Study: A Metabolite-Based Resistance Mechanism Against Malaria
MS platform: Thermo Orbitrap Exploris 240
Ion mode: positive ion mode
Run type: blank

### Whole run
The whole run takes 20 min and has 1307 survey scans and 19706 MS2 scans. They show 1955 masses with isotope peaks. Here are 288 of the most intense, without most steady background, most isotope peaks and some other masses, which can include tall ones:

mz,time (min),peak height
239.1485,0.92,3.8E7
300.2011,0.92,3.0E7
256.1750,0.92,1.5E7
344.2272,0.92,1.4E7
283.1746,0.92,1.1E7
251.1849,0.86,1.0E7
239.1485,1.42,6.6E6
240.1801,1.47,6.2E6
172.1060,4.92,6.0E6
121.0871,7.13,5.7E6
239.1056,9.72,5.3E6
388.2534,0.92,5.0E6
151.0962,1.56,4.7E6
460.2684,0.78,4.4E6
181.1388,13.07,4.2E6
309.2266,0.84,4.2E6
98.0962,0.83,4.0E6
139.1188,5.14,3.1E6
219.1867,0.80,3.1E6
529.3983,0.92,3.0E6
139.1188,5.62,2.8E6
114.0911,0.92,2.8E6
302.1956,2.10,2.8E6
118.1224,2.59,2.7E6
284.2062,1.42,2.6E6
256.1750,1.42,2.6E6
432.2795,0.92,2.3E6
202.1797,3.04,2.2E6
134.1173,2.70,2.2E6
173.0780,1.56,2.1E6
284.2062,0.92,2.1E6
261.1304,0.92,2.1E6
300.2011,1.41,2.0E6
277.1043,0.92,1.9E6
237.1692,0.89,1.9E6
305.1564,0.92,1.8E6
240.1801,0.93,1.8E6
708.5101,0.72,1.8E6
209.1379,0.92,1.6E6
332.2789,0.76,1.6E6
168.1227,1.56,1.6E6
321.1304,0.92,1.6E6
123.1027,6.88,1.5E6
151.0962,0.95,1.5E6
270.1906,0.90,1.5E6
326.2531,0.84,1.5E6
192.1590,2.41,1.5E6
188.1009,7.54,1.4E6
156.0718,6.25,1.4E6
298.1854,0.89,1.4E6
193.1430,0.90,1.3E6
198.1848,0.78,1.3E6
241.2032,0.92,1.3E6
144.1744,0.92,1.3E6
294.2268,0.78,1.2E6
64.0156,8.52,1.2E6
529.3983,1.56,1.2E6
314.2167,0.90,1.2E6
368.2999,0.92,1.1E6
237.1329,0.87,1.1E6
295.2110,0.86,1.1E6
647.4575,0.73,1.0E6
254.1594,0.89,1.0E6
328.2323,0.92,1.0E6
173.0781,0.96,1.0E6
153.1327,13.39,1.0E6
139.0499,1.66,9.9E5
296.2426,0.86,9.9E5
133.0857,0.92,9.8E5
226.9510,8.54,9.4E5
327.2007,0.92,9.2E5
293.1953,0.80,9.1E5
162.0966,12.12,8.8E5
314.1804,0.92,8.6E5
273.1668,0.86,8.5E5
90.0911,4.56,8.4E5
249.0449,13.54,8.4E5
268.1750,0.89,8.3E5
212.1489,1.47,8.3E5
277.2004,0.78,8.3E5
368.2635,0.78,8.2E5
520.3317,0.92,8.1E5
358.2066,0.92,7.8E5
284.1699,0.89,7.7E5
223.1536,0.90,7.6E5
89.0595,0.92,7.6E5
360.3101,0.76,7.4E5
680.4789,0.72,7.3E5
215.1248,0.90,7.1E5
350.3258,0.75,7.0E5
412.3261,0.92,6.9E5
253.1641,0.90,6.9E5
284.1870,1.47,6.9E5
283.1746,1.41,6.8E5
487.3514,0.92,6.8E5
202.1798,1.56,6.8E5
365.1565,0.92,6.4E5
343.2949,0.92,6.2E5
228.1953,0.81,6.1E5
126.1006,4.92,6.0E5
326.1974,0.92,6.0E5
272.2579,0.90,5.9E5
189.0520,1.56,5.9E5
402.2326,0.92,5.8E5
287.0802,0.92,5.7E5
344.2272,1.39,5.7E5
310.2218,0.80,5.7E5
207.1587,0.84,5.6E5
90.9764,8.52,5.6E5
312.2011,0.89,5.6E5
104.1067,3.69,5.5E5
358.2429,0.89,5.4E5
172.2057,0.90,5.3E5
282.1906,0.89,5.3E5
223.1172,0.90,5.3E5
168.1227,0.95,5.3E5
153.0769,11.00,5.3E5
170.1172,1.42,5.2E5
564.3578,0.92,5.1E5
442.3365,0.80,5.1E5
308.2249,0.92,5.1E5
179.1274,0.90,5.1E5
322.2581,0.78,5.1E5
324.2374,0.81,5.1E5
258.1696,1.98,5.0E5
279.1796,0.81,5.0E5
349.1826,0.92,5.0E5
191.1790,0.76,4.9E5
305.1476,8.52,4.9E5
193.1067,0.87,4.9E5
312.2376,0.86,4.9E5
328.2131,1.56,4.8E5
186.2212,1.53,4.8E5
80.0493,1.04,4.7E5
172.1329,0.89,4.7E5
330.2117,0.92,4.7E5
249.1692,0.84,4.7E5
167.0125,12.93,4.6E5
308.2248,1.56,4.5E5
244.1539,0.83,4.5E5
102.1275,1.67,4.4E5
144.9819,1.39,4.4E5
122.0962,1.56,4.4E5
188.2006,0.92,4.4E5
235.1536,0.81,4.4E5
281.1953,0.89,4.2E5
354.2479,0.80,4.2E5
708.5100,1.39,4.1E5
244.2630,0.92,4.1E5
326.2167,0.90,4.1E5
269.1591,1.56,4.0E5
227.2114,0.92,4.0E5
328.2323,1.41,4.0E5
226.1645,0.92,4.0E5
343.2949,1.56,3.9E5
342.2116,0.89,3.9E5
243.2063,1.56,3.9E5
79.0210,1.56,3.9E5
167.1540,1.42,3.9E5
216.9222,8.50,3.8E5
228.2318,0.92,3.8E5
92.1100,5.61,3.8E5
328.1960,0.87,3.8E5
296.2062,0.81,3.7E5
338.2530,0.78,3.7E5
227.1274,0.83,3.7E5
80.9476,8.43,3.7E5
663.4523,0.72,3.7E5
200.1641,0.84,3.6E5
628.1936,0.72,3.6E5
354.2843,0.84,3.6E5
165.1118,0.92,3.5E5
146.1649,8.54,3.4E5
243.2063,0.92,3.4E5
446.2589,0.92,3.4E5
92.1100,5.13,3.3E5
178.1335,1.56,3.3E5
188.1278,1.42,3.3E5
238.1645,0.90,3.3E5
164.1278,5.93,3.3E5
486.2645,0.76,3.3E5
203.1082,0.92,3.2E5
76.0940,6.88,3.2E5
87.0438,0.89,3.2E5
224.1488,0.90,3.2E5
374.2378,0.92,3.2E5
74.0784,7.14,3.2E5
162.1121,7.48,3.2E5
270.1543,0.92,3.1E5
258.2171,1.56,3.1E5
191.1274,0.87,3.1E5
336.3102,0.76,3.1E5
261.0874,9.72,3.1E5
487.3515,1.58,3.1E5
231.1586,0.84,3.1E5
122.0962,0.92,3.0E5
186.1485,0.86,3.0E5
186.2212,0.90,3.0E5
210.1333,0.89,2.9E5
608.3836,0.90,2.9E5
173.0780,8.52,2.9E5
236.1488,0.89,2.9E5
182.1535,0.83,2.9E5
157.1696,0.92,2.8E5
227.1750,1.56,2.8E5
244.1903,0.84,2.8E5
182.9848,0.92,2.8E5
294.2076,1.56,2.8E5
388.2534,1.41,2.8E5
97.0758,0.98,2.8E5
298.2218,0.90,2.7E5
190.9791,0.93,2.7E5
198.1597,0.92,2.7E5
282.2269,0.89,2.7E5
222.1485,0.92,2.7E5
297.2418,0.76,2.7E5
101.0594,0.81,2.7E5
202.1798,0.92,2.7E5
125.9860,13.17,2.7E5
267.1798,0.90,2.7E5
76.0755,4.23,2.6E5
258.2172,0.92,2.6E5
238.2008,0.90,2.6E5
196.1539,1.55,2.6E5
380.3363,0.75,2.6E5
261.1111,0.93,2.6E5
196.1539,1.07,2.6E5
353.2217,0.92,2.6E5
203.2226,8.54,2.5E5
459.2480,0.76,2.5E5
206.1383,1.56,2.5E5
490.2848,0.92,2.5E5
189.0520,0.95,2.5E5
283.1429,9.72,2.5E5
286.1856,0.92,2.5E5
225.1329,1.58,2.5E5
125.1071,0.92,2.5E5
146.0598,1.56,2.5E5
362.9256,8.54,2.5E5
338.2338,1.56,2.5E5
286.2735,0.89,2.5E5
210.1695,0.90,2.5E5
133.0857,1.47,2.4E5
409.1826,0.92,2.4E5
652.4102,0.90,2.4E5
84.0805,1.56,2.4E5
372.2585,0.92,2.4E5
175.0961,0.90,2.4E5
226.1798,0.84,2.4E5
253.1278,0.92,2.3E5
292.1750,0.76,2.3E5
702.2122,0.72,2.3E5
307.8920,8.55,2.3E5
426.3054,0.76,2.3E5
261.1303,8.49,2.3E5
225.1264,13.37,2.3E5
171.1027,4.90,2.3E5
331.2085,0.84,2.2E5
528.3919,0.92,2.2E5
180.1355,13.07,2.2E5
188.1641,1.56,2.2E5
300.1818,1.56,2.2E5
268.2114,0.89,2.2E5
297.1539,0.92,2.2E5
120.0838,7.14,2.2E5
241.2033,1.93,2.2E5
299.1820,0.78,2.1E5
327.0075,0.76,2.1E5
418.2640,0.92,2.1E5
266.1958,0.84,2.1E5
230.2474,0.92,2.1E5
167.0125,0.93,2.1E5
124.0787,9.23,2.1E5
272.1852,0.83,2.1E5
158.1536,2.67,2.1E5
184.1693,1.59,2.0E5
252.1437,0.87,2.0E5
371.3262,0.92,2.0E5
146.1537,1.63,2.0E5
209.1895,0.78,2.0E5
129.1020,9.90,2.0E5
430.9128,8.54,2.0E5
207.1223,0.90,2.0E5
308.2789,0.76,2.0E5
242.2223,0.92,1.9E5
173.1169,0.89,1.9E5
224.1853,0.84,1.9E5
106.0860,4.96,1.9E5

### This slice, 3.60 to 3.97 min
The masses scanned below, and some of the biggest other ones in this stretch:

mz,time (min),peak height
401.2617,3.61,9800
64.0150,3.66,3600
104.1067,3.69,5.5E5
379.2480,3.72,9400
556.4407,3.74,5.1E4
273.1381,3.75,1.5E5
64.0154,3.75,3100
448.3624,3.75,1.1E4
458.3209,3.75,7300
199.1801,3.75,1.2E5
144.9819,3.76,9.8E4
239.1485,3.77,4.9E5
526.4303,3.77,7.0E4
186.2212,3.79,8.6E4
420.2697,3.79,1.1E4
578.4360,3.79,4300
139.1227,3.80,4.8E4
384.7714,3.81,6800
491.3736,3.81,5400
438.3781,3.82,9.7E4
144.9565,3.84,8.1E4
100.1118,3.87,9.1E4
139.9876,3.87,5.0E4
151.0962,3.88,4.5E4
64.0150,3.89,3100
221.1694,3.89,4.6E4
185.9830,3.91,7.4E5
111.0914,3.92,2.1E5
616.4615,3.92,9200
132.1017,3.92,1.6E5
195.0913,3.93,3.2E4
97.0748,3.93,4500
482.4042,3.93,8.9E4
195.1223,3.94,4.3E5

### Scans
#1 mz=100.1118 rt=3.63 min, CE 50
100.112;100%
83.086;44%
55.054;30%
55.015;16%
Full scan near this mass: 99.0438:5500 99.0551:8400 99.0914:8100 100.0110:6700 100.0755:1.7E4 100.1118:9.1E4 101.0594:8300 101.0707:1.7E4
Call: Composition C6H14N+; not identified further.
Peak assignments:
m/z 55.054 C4H7+ (C2H7N lost)
m/z 83.086 C6H11+ (NH3 lost)
m/z 100.112 precursor

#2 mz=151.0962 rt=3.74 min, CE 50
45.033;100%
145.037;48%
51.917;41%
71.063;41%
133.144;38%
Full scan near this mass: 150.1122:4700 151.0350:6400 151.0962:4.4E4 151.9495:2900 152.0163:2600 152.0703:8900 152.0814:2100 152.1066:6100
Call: C6H15O4+; most likely C6H14O4 as [M+H]+. No structure assigned. Some main peaks are unassigned, so the spectrum may be mixed.

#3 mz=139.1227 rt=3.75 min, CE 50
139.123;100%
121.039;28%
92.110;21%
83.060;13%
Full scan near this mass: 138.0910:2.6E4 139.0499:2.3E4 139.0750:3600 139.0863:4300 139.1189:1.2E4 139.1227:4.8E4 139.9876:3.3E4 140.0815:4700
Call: Composition C8H15N2+; not identified further. The spectrum may be mixed.

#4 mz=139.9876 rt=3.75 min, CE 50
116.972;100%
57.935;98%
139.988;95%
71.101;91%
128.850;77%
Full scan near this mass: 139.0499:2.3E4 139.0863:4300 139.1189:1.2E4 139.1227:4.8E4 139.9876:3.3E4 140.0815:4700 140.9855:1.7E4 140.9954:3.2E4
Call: Reads as inorganic or metal-containing ion.

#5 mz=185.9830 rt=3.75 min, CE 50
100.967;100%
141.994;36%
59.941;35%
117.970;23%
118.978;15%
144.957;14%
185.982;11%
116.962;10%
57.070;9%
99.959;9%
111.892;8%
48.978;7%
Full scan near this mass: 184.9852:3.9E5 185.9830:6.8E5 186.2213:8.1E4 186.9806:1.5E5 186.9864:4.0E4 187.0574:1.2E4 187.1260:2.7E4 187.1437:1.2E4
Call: Reads as inorganic or metal-containing ion.

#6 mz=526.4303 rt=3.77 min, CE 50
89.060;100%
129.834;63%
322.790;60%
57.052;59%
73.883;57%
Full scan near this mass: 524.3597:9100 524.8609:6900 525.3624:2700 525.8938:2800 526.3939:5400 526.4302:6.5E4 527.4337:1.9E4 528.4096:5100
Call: Best ion formula, uncertain: C27H60NO8+. This scan alone may not settle the call. Some main peaks are unassigned, so the spectrum may be mixed.

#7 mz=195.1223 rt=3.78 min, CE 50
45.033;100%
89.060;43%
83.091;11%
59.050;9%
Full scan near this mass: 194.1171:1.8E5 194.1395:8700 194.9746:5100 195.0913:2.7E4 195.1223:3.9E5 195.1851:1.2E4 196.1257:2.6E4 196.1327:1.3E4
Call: C8H19O5+; most likely C8H18O5 as [M+H]+. No structure assigned.
Peak assignments:
m/z 45.033 C2H5O+
m/z 59.050 C3H7O+
m/z 89.060 C4H9O2+

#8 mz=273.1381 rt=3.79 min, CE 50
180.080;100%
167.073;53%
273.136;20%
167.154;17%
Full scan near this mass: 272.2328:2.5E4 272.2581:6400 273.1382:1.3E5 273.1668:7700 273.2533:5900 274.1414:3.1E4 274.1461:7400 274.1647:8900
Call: Composition C19H17N2+; not identified further. This scan alone may not settle the call.
Candidates for C19H16N2 [M+H]+, with the chance of each:
N,N'-diphenylbenzenecarboximidamide, c1ccc(N=C(Nc2ccccc2)c2ccccc2)cc1 (0.07)
N-(benzhydrylideneamino)aniline, c1ccc(NN=C(c2ccccc2)c2ccccc2)cc1 (0.03)
something else (0.90)
Peak assignments:
m/z 167.073 C12H9N+•
m/z 180.080 C13H10N+ (C6H7N lost)
m/z 273.136 precursor

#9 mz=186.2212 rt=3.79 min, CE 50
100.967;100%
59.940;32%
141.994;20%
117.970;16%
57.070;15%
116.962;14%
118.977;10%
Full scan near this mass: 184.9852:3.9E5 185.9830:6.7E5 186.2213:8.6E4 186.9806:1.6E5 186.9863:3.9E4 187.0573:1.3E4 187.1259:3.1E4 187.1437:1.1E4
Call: Best ion formula, uncertain: C12H28N+. This scan alone may not settle the call. Some main peaks are unassigned, so the spectrum may be mixed. The spectrum may be mixed.

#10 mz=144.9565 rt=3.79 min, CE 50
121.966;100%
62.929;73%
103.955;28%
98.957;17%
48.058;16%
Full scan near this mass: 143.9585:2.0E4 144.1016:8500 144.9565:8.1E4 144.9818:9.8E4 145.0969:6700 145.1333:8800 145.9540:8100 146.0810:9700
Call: Reads as inorganic or metal-containing ion. The spectrum may be mixed.

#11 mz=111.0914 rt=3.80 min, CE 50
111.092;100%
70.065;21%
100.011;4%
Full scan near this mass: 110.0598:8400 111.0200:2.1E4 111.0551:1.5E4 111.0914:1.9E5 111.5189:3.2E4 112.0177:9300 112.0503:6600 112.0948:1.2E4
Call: Composition C6H11N2+; not identified further. This scan alone may not settle the call.
Peak assignments:
m/z 70.065 C4H8N+ (C2H3N lost)
m/z 111.092 precursor

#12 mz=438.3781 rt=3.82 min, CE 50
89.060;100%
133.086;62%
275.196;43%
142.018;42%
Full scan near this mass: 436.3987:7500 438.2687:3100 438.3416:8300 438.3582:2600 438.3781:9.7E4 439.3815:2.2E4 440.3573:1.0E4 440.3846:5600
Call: Best ion formula, uncertain: C23H52NO6+. This scan alone may not settle the call.

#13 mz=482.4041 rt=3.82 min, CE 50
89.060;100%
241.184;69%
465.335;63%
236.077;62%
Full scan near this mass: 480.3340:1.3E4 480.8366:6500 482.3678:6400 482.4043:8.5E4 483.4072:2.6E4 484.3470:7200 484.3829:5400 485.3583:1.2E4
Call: Composition C25H56NO7+; not identified further. This scan alone may not settle the call.

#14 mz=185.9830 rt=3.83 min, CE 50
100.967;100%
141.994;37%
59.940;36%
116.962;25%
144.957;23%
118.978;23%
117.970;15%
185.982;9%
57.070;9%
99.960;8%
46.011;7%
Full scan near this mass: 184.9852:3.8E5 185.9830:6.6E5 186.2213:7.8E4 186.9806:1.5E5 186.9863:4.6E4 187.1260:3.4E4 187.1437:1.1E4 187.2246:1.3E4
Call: Reads as inorganic or metal-containing ion.

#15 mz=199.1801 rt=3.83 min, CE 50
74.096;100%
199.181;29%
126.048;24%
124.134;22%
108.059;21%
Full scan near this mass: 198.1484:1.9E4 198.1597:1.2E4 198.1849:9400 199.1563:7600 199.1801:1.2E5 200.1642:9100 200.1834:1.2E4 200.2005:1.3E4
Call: Best ion formula, uncertain: C11H23N2O+.
Peak assignments:
m/z 74.096 C4H12N+
m/z 199.181 precursor

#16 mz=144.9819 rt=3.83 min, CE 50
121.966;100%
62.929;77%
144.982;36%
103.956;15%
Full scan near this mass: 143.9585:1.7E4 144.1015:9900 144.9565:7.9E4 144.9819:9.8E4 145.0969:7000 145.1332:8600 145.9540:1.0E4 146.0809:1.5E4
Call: Reads as inorganic or metal-containing ion. This scan alone may not settle the call. The spectrum may be mixed.

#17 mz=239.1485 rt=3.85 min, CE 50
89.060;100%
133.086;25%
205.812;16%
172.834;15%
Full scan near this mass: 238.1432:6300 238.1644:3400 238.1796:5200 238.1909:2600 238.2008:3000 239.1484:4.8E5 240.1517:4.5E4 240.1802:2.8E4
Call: C10H23O6+; most likely C10H22O6 as [M+H]+. No structure assigned.
Candidates for C10H22O6 [M+H]+, with the chance of each:
pentaethylene glycol, OCCOCCOCCOCCOCCO (0.36)
something else (0.64)
Peak assignments:
m/z 89.060 C4H9O2+
m/z 133.086 C6H13O3+

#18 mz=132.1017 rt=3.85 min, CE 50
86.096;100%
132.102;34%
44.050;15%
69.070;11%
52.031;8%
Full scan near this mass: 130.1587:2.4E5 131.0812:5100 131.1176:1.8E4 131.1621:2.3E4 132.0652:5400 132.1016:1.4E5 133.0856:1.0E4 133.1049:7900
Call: Likely Leucine, CC(C)CC(N)C(=O)O or a close isomer (C6H13NO2, [M+H]+). Class: Carboxylic acids and derivatives.
Peak assignments:
m/z 44.050 C2H6N+ (C4H8O2 lost)
m/z 69.070 C5H9+ (CH5NO2 lost)
m/z 86.096 C5H12N+ (CH2O2 lost)
m/z 132.102 precursor

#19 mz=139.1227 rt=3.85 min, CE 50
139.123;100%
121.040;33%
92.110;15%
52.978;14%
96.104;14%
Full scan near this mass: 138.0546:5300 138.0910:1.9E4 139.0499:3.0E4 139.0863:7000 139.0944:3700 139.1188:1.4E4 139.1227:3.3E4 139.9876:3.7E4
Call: Composition C8H15N2+; not identified further. This scan alone may not settle the call. The spectrum may be mixed.

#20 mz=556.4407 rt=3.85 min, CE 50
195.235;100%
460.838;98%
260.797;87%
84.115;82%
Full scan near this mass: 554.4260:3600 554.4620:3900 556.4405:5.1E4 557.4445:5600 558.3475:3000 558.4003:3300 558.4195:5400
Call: Best ion formula, uncertain: C28H62NO9+. This scan alone may not settle the call. Some main peaks are unassigned, so the spectrum may be mixed.

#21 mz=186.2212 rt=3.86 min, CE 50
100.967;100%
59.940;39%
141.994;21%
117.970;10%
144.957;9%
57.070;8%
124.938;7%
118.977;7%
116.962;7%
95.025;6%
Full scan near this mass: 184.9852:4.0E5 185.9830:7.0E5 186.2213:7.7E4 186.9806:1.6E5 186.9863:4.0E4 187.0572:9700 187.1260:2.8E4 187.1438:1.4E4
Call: Composition C12H28N+; not identified further. This scan alone may not settle the call. Some main peaks are unassigned, so the spectrum may be mixed. The spectrum may be mixed.

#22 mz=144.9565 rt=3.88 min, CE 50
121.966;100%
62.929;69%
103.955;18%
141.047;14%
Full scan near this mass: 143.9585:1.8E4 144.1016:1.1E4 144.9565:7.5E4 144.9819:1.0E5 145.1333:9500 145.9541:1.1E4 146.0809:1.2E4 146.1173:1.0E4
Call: Reads as inorganic or metal-containing ion. The spectrum may be mixed.

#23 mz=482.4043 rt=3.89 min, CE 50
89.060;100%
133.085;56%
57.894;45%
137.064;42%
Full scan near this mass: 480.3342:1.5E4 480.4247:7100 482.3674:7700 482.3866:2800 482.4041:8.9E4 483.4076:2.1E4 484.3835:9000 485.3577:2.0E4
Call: C25H56NO7+; most likely C25H52O7 as [M+NH4]+. No structure assigned. Class: Organooxygen compounds. This scan alone may not settle the call.
Candidates for C25H52O7 [M+NH4]+, with the chance of each:
CCCCCCCCCCCCCOCCOCCOCCOCCOCCOCCO (0.46)
CC(C)CCCCCCCCCCOCCOCCOCCOCCOCCOCCO (0.03)
something else (0.51)

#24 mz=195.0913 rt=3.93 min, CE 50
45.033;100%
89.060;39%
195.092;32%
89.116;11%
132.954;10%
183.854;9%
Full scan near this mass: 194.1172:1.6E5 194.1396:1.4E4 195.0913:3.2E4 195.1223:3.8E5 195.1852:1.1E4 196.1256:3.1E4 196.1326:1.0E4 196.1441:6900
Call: No annotation. The spectrum may be mixed.

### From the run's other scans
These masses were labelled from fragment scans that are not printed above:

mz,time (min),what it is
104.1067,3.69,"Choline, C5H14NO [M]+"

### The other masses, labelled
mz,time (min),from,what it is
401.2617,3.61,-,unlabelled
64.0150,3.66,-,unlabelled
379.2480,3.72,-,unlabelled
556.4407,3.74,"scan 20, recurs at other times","tentatively C28H62NO9+ (the spectrum may be mixed) (perhaps background, or a peak's tail)"
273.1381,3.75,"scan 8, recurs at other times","probably C19H17N2+ (perhaps background, or a peak's tail)"
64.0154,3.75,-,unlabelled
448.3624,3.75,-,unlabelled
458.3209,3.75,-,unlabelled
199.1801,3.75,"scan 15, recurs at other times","tentatively C11H23N2O+ (perhaps background, or a peak's tail)"
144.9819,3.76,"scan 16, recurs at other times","probably an inorganic or metal-containing ion (perhaps background, or a peak's tail)"
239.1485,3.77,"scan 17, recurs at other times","probably C10H22O6 [M+H]+ (perhaps background, or a peak's tail)"
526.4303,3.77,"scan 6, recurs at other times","tentatively C27H60NO8+ (the spectrum may be mixed) (perhaps background, or a peak's tail)"
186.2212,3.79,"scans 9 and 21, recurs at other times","tentatively C12H28N+ (the spectrum may be mixed) (perhaps background, or a peak's tail)"
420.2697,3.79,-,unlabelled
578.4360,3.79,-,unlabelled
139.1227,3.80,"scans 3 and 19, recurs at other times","probably C8H15N2+ (the spectrum may be mixed) (perhaps background, or a peak's tail)"
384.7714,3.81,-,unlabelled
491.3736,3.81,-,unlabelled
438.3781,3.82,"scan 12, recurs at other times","tentatively C23H52NO6+ (perhaps background, or a peak's tail)"
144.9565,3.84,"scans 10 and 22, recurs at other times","probably an inorganic or metal-containing ion (perhaps background, or a peak's tail)"
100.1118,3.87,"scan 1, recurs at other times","C6H14N+ (perhaps background, or a peak's tail)"
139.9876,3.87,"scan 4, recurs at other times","probably an inorganic or metal-containing ion (perhaps background, or a peak's tail)"
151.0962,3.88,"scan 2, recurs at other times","probably C6H14O4 [M+H]+ (the spectrum may be mixed) (perhaps background, or a peak's tail)"
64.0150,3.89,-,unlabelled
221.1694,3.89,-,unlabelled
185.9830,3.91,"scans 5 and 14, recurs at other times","probably an inorganic or metal-containing ion (perhaps background, or a peak's tail)"
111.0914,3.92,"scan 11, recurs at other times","probably C6H11N2+ (perhaps background, or a peak's tail)"
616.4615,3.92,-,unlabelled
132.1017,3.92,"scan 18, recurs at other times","likely Leucine or an isomer, C6H13NO2 [M+H]+ (perhaps background, or a peak's tail)"
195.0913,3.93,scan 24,unlabelled
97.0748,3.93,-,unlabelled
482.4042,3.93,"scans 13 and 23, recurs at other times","probably C25H52O7 [M+NH4]+ (perhaps background, or a peak's tail)"
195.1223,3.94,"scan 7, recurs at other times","probably C8H18O5 [M+H]+ (perhaps background, or a peak's tail)"